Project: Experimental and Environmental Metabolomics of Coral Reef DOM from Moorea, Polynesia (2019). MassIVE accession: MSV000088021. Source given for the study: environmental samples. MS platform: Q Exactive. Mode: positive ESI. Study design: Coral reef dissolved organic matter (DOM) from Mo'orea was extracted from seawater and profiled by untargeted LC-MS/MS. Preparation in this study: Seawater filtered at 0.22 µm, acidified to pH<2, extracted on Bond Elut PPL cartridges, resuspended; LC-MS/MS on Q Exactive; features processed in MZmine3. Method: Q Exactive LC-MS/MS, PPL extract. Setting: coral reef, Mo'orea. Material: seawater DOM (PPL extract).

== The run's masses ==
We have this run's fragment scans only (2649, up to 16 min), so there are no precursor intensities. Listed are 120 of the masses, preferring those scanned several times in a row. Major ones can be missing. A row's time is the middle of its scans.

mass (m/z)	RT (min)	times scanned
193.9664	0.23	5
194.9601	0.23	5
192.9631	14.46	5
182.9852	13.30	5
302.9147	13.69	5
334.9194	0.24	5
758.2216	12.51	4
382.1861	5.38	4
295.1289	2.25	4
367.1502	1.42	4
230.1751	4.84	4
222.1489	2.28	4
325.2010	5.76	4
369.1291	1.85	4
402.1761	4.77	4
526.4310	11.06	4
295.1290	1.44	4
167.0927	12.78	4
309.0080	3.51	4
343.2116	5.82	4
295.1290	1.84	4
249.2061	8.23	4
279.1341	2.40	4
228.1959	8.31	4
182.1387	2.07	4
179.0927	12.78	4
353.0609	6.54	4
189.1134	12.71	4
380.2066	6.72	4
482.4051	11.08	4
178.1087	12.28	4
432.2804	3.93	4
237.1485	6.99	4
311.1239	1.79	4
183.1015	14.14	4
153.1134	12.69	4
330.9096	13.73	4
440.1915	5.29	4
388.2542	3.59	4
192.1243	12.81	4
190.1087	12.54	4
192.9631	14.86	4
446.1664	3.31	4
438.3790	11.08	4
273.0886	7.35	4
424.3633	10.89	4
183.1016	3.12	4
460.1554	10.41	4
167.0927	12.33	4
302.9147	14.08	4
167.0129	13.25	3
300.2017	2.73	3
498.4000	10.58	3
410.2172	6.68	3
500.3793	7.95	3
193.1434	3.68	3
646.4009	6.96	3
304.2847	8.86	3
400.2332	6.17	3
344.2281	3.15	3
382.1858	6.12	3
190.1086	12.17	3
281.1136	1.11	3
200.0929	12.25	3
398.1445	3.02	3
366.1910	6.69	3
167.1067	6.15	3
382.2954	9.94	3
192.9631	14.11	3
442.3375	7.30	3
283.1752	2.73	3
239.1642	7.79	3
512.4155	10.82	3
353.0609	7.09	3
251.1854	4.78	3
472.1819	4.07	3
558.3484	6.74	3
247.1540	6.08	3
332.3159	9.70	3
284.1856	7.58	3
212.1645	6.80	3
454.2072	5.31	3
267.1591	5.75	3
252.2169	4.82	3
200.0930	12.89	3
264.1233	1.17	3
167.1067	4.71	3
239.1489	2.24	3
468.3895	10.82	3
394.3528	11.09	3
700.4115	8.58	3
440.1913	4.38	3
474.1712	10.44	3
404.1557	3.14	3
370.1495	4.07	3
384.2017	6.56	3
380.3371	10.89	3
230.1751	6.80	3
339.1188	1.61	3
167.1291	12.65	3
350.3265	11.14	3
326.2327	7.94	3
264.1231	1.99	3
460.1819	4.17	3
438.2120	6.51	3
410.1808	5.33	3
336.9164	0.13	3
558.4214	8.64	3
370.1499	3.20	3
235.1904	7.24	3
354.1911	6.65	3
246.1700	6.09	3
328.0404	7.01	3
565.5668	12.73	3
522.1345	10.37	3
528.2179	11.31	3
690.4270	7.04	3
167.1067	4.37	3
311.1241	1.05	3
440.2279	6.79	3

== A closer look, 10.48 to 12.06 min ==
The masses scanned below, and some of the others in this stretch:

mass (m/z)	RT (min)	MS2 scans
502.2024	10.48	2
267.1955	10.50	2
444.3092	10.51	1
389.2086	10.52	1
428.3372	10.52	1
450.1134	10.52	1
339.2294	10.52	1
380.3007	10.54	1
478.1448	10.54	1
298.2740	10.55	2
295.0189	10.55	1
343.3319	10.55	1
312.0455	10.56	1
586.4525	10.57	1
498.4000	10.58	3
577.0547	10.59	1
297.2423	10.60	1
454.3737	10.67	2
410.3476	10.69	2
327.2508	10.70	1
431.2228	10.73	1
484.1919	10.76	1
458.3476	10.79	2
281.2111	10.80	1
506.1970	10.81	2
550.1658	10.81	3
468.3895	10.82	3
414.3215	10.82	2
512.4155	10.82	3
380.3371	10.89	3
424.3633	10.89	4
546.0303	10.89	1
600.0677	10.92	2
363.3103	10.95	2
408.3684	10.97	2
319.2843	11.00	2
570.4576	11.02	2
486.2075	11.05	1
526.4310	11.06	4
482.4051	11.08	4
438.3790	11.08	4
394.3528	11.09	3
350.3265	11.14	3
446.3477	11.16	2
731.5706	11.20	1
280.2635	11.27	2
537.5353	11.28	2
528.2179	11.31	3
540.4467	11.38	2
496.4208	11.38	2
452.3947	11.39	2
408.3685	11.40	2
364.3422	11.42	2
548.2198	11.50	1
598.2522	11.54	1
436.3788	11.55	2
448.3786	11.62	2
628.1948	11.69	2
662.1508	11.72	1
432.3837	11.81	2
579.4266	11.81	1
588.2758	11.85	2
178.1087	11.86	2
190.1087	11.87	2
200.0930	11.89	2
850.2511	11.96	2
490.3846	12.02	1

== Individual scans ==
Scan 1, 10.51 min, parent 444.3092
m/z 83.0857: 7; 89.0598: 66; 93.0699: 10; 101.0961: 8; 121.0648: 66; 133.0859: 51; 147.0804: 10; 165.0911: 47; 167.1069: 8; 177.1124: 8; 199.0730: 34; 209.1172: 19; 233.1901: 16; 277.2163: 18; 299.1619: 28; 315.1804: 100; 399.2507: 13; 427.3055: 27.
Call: Tentative composition C20H47NO7P+. This scan alone may not settle the call.
Peaks: 399.2507 = C18H40O7P+; 299.1619 = C12H28O6P+; 277.2163 = C18H29O2+; 233.1901 = C16H25O+; 209.1172 = C12H17O3+; 199.0730 = C6H16O5P+; 177.1124 = C8H17O4+; 167.1069 = C10H15O2+; 165.0911 = C10H13O2+; 147.0804 = C10H11O+; 133.0859 = C6H13O3+; 121.0648 = C8H9O+; 101.0961 = C6H13O+; 93.0699 = C7H9+; 89.0598 = C4H9O2+; 83.0857 = C6H11+

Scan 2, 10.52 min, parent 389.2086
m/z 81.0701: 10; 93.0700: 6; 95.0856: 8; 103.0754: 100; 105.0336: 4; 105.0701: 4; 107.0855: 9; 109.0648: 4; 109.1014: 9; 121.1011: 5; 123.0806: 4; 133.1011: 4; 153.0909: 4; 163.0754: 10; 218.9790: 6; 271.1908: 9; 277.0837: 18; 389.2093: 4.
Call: Likely formula C21H34O4 ([M+K]+, ion C21H34KO4+).
Peaks: 389.2093 = precursor; 277.0837 = C13H18KO4+; 271.1908 = C15H27O4+; 163.0754 = C10H11O2+; 121.1011 = C9H13+; 109.1014 = C8H13+; 107.0855 = C8H11+; 105.0701 = C8H9+; 103.0754 = C5H11O2+; 95.0856 = C7H11+; 93.0700 = C7H9+; 81.0701 = C6H9+

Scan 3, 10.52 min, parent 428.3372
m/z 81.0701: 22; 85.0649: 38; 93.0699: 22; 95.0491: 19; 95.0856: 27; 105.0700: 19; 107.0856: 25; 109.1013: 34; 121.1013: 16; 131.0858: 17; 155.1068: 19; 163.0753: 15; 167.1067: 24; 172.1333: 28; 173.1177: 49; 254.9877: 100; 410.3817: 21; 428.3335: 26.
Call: Composition C24H46NO5+; not identified further. This scan alone may not settle the call.
Peaks: 428.3335 = precursor; 173.1177 = C9H17O3+; 172.1333 = C9H18NO2+; 167.1067 = C10H15O2+; 163.0753 = C10H11O2+; 155.1068 = C9H15O2+; 131.0858 = C10H11+; 121.1013 = C9H13+; 109.1013 = C8H13+; 107.0856 = C8H11+; 105.0700 = C8H9+; 95.0856 = C7H11+; 95.0491 = C6H7O+; 93.0699 = C7H9+; 85.0649 = C5H9O+; 81.0701 = C6H9+

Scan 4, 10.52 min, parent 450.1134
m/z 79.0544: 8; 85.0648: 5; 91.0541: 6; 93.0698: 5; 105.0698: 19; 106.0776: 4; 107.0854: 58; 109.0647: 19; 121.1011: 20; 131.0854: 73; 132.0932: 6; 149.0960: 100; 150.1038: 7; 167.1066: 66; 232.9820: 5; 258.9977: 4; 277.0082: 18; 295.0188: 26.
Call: By mass alone: 149.0960 C10H13O+, 131.0854 C10H11+, 121.1011 C9H13+, 109.0647 C7H9O+, 107.0854 C8H11+, 105.0698 C8H9+, 93.0698 C7H9+, 91.0541 C7H7+, 79.0544 C6H7+. Ranked ion formulas (unconfirmed): C28H17FNO4+ 0.16; C22H25ClNO5S+ 0.15. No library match.

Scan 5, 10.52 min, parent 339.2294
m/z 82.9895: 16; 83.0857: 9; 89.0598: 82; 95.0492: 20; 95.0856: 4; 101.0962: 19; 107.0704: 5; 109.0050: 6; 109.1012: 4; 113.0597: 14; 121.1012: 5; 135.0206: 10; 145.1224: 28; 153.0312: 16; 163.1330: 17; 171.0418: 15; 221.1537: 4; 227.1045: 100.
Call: Tentative composition C16H36O5P+. Class: Organooxygen compounds.
Peaks: 227.1045 = C8H20O5P+; 171.0418 = C4H12O5P+; 153.0312 = C4H10O4P+; 145.1224 = C8H17O2+; 135.0206 = C4H8O3P+; 121.1012 = C9H13+; 113.0597 = C6H9O2+; 109.0050 = C2H6O3P+; 101.0962 = C6H13O+; 95.0492 = C6H7O+; 89.0598 = C4H9O2+; 83.0857 = C6H11+; 82.9895 = H4O3P+

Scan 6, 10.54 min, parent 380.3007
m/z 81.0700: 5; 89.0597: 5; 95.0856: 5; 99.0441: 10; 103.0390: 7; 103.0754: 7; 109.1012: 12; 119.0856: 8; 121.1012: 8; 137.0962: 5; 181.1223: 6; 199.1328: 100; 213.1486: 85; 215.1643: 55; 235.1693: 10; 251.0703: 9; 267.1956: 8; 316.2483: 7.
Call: Likely formula C19H38O6 ([M+NH4]+, ion C19H42NO6+).

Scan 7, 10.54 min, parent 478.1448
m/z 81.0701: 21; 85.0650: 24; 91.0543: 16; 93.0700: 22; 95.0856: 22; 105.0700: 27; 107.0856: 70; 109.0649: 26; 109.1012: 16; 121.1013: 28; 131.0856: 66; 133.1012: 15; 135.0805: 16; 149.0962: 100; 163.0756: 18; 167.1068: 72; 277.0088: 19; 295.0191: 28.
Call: By mass alone: 167.1068 C10H15O2+, 149.0962 C10H13O+, 135.0805 C9H11O+, 133.1012 C10H13+, 131.0856 C10H11+, 121.1013 C9H13+, 109.1012 C8H13+, 109.0649 C7H9O+, 107.0856 C8H11+, 105.0700 C8H9+, 95.0856 C7H11+, 93.0700 C7H9+, 91.0543 C7H7+, 85.0650 C5H9O+, 81.0701 C6H9+. Commonly read as 91.0543 (benzyl or tropylium), though other structures fit. No confident formula. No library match.

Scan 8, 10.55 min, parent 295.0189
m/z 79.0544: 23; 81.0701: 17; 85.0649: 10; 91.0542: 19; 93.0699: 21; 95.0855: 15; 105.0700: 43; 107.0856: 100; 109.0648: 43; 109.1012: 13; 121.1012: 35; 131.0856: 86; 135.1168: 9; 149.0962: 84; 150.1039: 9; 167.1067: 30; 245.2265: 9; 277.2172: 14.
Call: By mass alone: 93.0699 C7H9+, 91.0542 C7H7+, 85.0649 C5H9O+, 81.0701 C6H9+, 79.0544 C6H7+. Commonly read as 91.0542 (benzyl or tropylium), though other structures fit. No confident formula. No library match.

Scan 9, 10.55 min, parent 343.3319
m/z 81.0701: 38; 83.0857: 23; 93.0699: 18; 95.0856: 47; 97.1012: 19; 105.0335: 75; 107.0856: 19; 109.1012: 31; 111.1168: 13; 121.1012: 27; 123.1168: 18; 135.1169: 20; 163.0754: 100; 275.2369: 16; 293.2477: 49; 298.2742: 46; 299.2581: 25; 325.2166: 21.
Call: Precursor loses C2H7N to 298.2742. By mass alone: 135.1169 C10H15+, 123.1168 C9H15+, 121.1012 C9H13+, 111.1168 C8H15+, 109.1012 C8H13+, 107.0856 C8H11+, 97.1012 C7H13+, 95.0856 C7H11+, 93.0699 C7H9+, 83.0857 C6H11+, 81.0701 C6H9+. No confident formula. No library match.

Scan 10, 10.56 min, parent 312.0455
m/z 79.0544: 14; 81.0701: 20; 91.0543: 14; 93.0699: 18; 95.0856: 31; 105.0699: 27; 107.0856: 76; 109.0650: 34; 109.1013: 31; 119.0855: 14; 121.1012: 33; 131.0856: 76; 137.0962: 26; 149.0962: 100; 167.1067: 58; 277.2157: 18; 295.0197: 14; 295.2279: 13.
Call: Precursor loses NH3 to 295.0197. Ranked ion formulas (unconfirmed): C13H15NO4PS+ 0.73; C14H15ClNO3S+ 0.16. Top candidate: [M+H]+ of C13H14NO4PS. Under C13H15NO4PS+: fragment formulas: 295.0197 C13H12O4PS+, 149.0962 C10H13O+, 137.0962 C9H13O+, 131.0856 C10H11+, 121.1012 C9H13+, 119.0855 C9H11+, 109.0650 C7H9O+, 107.0856 C8H11+, 105.0699 C8H9+, 95.0856 C7H11+, 93.0699 C7H9+, 91.0543 C7H7+, 81.0701 C6H9+, 79.0544 C6H7+. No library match.

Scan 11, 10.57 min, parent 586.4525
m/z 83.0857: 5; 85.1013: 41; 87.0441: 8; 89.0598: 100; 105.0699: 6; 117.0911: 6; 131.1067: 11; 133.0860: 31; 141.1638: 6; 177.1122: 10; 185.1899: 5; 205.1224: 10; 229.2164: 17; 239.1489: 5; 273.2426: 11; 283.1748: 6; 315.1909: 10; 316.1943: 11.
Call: Tentatively CCCCCCCCCCCOCCOCCOCCOCCOCCOCCOCCOCCOCCO or a related isomer (C29H60O10, [M+NH4]+).
Peaks: 283.1748 = C12H27O7+; 273.2426 = C16H33O3+; 239.1489 = C10H23O6+; 229.2164 = C14H29O2+; 205.1224 = C13H17O2+; 185.1899 = C12H25O+; 177.1122 = C8H17O4+; 141.1638 = C10H21+; 133.0860 = C6H13O3+; 131.1067 = C7H15O2+; 117.0911 = C6H13O2+; 105.0699 = C8H9+; 89.0598 = C4H9O2+; 87.0441 = C4H7O2+; 85.1013 = C6H13+; 83.0857 = C6H11+

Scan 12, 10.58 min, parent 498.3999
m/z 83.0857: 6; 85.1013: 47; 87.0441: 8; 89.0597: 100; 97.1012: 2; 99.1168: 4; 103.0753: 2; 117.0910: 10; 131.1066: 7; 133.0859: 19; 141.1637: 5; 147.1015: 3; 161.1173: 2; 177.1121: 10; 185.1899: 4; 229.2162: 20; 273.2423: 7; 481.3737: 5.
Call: Tentatively CCCCCCCCCCCOCCOCCOCCOCCOCCOCCOCCO or a related isomer (C25H52O8, [M+NH4]+). Class: Organooxygen compounds.
Peaks: 481.3737 = C25H53O8+; 273.2423 = C16H33O3+; 229.2162 = C14H29O2+; 185.1899 = C12H25O+; 177.1121 = C8H17O4+; 141.1637 = C10H21+; 133.0859 = C6H13O3+; 131.1066 = C7H15O2+; 117.0910 = C6H13O2+; 89.0597 = C4H9O2+; 87.0441 = C4H7O2+; 85.1013 = C6H13+; 83.0857 = C6H11+

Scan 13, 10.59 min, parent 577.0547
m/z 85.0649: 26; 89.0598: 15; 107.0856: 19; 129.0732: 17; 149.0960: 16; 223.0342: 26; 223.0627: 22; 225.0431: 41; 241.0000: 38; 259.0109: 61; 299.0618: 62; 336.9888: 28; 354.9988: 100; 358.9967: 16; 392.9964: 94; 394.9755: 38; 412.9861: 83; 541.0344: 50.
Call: Precursor loses 2 H2O to 541.0344. By mass alone: 149.0960 C10H13O+, 107.0856 C8H11+, 89.0598 C4H9O2+, 85.0649 C5H9O+. Commonly read as 89.0598 (polyethylene glycol unit), though other structures fit. No confident formula. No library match.

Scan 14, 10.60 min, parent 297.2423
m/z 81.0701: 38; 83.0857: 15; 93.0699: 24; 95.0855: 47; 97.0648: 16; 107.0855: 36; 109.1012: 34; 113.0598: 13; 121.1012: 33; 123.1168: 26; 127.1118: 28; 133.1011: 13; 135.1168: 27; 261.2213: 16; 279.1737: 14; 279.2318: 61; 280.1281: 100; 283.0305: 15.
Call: Composition C18H33O3+; not identified further.
Peaks: 279.2318 = C18H31O2+; 261.2213 = C18H29O+; 135.1168 = C10H15+; 133.1011 = C10H13+; 127.1118 = C8H15O+; 123.1168 = C9H15+; 121.1012 = C9H13+; 113.0598 = C6H9O2+; 109.1012 = C8H13+; 107.0855 = C8H11+; 97.0648 = C6H9O+; 95.0855 = C7H11+; 93.0699 = C7H9+; 83.0857 = C6H11+; 81.0701 = C6H9+

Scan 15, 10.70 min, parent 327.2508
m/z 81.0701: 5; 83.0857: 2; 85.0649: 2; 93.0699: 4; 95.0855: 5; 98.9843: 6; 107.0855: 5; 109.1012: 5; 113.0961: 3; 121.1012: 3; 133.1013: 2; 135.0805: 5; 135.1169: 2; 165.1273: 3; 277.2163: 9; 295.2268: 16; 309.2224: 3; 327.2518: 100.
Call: Likely formula C17H36O4 ([M+Na]+, ion C17H36NaO4+). Another ion of the same compound would help confirm this.
Peaks: 327.2518 = precursor; 165.1273 = C11H17O+; 135.1169 = C10H15+; 133.1013 = C10H13+; 121.1012 = C9H13+; 113.0961 = C7H13O+; 109.1012 = C8H13+; 107.0855 = C8H11+; 95.0855 = C7H11+; 93.0699 = C7H9+; 85.0649 = C5H9O+; 83.0857 = C6H11+; 81.0701 = C6H9+

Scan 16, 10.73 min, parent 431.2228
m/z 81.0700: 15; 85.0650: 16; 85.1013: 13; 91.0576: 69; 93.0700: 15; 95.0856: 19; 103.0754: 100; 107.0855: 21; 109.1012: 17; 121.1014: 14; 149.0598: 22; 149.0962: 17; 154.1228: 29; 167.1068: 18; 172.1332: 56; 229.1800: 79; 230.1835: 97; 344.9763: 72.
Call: By mass alone: 172.1332 C9H18NO2+, 167.1068 C10H15O2+, 154.1228 C9H16NO+, 149.0962 C10H13O+, 121.1014 C9H13+, 109.1012 C8H13+, 107.0855 C8H11+, 103.0754 C5H11O2+, 95.0856 C7H11+, 93.0700 C7H9+, 85.1013 C6H13+, 85.0650 C5H9O+, 81.0700 C6H9+. No confident formula. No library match.

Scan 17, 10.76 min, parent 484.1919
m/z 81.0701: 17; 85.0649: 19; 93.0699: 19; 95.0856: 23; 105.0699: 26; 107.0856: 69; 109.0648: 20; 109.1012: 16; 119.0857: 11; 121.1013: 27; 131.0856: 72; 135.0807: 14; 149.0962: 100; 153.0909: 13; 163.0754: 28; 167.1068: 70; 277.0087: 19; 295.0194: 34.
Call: By mass alone: 167.1068 C10H15O2+, 149.0962 C10H13O+, 135.0807 C9H11O+, 131.0856 C10H11+, 121.1013 C9H13+, 119.0857 C9H11+, 109.1012 C8H13+, 109.0648 C7H9O+, 107.0856 C8H11+, 105.0699 C8H9+, 95.0856 C7H11+, 93.0699 C7H9+, 85.0649 C5H9O+, 81.0701 C6H9+. Ranked ion formulas (unconfirmed): C33H26NO3+ 0.10. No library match.

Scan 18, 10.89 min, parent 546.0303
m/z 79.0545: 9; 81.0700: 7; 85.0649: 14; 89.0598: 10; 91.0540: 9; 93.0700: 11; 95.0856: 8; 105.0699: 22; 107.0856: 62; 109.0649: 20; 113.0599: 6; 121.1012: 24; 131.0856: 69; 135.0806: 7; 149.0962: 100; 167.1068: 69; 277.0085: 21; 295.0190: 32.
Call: By mass alone: 167.1068 C10H15O2+, 149.0962 C10H13O+, 135.0806 C9H11O+, 131.0856 C10H11+, 121.1012 C9H13+, 113.0599 C6H9O2+, 109.0649 C7H9O+, 107.0856 C8H11+, 105.0699 C8H9+, 95.0856 C7H11+, 93.0700 C7H9+, 91.0540 C7H7+, 89.0598 C4H9O2+, 85.0649 C5H9O+, 81.0700 C6H9+, 79.0545 C6H7+. No confident formula. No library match.

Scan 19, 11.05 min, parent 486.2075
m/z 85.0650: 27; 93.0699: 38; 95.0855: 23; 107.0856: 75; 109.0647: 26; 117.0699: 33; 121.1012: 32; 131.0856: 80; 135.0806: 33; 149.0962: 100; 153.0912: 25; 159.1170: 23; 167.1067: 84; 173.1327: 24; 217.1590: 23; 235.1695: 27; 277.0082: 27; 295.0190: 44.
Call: By mass alone: 173.1327 C13H17+, 167.1067 C10H15O2+, 159.1170 C12H15+, 153.0912 C9H13O2+, 149.0962 C10H13O+, 135.0806 C9H11O+, 131.0856 C10H11+, 121.1012 C9H13+, 117.0699 C9H9+, 109.0647 C7H9O+, 107.0856 C8H11+, 95.0855 C7H11+, 93.0699 C7H9+, 85.0650 C5H9O+. Ranked ion formulas (unconfirmed): C33H28NO3+ 0.18. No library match.

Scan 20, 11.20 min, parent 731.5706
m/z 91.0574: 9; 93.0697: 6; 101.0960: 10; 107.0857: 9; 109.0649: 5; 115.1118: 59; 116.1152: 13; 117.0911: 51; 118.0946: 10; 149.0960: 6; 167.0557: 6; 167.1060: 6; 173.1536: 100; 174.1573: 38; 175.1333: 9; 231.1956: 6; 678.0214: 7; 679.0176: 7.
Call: Likely formula C37H76O12 ([M+NH4]+, ion C37H80NO12+). Class: Organooxygen compounds. What was isolated is the M+1 isotope of that ion.

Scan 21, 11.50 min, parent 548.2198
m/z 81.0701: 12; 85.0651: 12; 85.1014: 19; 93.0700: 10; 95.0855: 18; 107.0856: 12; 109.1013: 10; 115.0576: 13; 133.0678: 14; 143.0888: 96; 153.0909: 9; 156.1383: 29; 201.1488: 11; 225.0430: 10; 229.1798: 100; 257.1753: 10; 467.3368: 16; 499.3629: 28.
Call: Likely siloxane background ion. This scan alone may not settle the call.

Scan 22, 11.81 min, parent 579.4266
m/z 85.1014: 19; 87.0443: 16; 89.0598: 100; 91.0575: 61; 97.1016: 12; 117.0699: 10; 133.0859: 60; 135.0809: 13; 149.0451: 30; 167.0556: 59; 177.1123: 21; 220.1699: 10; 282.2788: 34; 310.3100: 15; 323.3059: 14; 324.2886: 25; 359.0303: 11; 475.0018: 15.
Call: By mass alone: 135.0809 C9H11O+, 133.0859 C6H13O3+, 117.0699 C9H9+, 97.1016 C7H13+, 89.0598 C4H9O2+, 87.0443 C4H7O2+, 85.1014 C6H13+. Commonly read as 133.0859 (polyethylene glycol unit), 89.0598 (polyethylene glycol unit), though other structures fit. No confident formula. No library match.

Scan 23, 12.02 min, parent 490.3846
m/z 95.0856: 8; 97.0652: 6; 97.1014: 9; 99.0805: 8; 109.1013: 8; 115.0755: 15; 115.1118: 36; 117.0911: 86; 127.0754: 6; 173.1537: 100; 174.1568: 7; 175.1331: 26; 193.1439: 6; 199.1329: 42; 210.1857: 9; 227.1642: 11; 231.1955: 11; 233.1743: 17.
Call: By mass alone: 173.1537 C10H21O2+, 127.0754 C7H11O2+, 117.0911 C6H13O2+, 115.1118 C7H15O+, 115.0755 C6H11O2+, 109.1013 C8H13+, 99.0805 C6H11O+, 97.1014 C7H13+, 97.0652 C6H9O+, 95.0856 C7H11+. Ranked ion formulas (unconfirmed): C25H52N3O6+ 0.17. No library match.

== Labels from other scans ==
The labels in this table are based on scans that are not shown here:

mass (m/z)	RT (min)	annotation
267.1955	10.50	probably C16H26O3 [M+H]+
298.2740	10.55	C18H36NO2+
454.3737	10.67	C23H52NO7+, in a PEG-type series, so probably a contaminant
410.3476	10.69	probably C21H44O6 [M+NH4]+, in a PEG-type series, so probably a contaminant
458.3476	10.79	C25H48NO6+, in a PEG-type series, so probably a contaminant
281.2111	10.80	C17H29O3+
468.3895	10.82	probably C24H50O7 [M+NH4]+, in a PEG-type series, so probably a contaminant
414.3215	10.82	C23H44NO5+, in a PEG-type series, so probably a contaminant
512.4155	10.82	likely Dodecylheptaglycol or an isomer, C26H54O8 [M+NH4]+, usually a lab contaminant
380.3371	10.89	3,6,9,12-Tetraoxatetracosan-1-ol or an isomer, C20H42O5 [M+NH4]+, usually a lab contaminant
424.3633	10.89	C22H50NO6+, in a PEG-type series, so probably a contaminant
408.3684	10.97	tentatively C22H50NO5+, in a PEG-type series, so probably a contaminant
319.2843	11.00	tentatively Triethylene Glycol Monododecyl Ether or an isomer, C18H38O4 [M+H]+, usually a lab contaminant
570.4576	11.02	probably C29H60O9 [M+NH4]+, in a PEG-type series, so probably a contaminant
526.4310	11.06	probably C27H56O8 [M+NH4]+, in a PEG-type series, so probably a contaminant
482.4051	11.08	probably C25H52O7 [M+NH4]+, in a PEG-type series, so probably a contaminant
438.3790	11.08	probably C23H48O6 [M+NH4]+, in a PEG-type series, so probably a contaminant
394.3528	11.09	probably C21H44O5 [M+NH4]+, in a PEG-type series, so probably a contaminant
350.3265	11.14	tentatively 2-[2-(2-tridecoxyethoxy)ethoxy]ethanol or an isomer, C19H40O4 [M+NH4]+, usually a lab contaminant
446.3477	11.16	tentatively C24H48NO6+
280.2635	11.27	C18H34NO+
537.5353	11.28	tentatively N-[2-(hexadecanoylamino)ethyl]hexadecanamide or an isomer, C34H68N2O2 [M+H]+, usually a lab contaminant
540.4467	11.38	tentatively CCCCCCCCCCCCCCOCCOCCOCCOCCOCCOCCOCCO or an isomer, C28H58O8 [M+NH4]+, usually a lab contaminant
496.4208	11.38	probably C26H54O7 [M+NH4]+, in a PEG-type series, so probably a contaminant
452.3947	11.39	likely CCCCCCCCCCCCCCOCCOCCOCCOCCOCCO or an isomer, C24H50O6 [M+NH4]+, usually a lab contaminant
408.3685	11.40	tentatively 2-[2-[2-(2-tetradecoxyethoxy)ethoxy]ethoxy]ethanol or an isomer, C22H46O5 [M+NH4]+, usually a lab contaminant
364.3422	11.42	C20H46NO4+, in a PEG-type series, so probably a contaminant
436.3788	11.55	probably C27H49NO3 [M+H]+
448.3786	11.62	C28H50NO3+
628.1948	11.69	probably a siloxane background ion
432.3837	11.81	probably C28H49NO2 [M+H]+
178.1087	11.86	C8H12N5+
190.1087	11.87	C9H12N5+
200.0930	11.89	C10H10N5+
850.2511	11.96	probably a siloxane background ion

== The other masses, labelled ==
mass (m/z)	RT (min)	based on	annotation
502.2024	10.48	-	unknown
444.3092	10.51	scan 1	tentatively C20H47NO7P+
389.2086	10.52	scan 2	probably C21H34O4 [M+K]+
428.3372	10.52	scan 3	probably C24H46NO5+
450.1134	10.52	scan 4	unknown
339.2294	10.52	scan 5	tentatively C16H36O5P+
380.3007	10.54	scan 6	probably C19H38O6 [M+NH4]+
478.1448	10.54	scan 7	unknown
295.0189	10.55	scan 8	unknown
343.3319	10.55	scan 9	unknown
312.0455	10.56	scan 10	unknown
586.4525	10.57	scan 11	tentatively CCCCCCCCCCCOCCOCCOCCOCCOCCOCCOCCOCCOCCO or an isomer, C29H60O10 [M+NH4]+, usually a lab contaminant
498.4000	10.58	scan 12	tentatively CCCCCCCCCCCOCCOCCOCCOCCOCCOCCOCCO or an isomer, C25H52O8 [M+NH4]+, usually a lab contaminant
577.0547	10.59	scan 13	unknown
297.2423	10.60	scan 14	C18H33O3+
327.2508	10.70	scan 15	probably C17H36O4 [M+Na]+
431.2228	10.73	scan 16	unknown
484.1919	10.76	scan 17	unknown
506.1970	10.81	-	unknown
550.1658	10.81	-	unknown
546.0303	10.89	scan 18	unknown
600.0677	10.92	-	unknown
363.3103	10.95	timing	probably [M+H]+ of the molecule that gives 380.3371 (3,6,9,12-Tetraoxatetracosan-1-ol or an isomer), usually a lab contaminant
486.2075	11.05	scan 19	unknown
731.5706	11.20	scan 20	perhaps an isotope peak of C37H80NO12+
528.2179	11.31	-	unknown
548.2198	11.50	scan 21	probably a siloxane background ion
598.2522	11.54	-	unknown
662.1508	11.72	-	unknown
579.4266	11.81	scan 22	unknown
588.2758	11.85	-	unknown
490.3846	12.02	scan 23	unknown

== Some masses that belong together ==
- At 10.89 min, 2 masses probably come from one molecule, 3,6,9,12-Tetraoxatetracosan-1-ol or an isomer (C20H42O5), usually a lab contaminant: 380.3371 [M+NH4]+ and 363.3103 [M+H]+.